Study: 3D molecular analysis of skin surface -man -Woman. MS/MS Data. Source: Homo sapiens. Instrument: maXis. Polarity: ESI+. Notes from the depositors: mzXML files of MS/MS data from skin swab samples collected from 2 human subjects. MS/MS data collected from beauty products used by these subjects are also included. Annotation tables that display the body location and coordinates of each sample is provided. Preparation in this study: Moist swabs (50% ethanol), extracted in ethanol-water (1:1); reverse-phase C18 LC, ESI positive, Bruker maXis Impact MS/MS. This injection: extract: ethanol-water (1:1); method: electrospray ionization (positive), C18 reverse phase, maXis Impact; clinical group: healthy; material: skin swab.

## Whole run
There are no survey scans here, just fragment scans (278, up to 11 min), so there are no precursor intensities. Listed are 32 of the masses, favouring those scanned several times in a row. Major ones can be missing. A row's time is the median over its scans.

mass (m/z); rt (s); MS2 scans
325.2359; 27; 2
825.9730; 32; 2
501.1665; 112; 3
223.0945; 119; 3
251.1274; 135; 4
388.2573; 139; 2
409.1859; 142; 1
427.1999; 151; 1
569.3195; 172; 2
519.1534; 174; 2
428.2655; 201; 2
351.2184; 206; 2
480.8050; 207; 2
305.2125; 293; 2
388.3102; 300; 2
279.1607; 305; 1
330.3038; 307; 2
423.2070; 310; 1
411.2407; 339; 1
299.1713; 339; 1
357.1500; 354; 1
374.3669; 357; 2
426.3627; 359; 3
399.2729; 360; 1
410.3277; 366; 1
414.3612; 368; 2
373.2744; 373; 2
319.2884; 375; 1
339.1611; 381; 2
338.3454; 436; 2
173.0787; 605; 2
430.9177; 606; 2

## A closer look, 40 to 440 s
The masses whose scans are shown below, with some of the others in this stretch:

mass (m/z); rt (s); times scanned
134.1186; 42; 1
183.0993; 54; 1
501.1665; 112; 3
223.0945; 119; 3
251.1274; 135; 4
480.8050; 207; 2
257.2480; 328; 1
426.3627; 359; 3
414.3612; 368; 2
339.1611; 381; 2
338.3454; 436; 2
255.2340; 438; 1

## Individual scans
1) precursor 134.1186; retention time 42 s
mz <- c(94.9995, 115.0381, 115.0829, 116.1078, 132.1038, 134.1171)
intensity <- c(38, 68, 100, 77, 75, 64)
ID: Tentative composition C6H16NO2+.

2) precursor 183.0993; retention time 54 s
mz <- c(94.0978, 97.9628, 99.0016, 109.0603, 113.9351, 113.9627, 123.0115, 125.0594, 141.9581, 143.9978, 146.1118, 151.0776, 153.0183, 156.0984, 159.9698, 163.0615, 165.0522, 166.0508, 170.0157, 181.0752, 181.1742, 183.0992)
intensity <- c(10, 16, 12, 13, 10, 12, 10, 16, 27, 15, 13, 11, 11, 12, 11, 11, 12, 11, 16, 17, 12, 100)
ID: Tentative composition C6H11N6O+. This spectrum alone may not be enough to confirm it. Much of the strong signal is not assigned to this ion.

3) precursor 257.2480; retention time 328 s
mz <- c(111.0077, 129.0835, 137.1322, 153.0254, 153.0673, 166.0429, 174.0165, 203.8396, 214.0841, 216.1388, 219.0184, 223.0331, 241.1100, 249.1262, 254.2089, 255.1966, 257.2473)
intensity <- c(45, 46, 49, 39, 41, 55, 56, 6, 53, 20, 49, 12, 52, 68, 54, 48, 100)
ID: Tentative composition C16H33O2+. Another ion of the same compound would help confirm this. Much of the strong signal is not assigned to this ion.

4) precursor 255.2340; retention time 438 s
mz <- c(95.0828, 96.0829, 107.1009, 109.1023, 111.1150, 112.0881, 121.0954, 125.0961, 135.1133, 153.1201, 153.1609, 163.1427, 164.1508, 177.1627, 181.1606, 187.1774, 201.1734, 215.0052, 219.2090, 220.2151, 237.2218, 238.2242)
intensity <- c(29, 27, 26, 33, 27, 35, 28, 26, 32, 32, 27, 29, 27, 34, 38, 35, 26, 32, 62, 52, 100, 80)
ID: Tentative composition C16H31O2+. Much of the strong signal is not assigned to this ion.

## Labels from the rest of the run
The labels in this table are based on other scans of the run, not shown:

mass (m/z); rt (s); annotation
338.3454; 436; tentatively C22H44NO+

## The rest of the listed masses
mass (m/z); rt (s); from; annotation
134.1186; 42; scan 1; tentatively C6H16NO2+
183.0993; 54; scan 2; tentatively C6H11N6O+ (the spectrum may be mixed)
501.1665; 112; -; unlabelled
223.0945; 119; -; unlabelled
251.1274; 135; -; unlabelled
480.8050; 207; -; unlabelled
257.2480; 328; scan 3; tentatively C16H33O2+ (the spectrum may be mixed)
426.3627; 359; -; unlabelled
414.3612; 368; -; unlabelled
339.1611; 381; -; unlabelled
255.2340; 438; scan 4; tentatively C16H31O2+ (the spectrum may be mixed)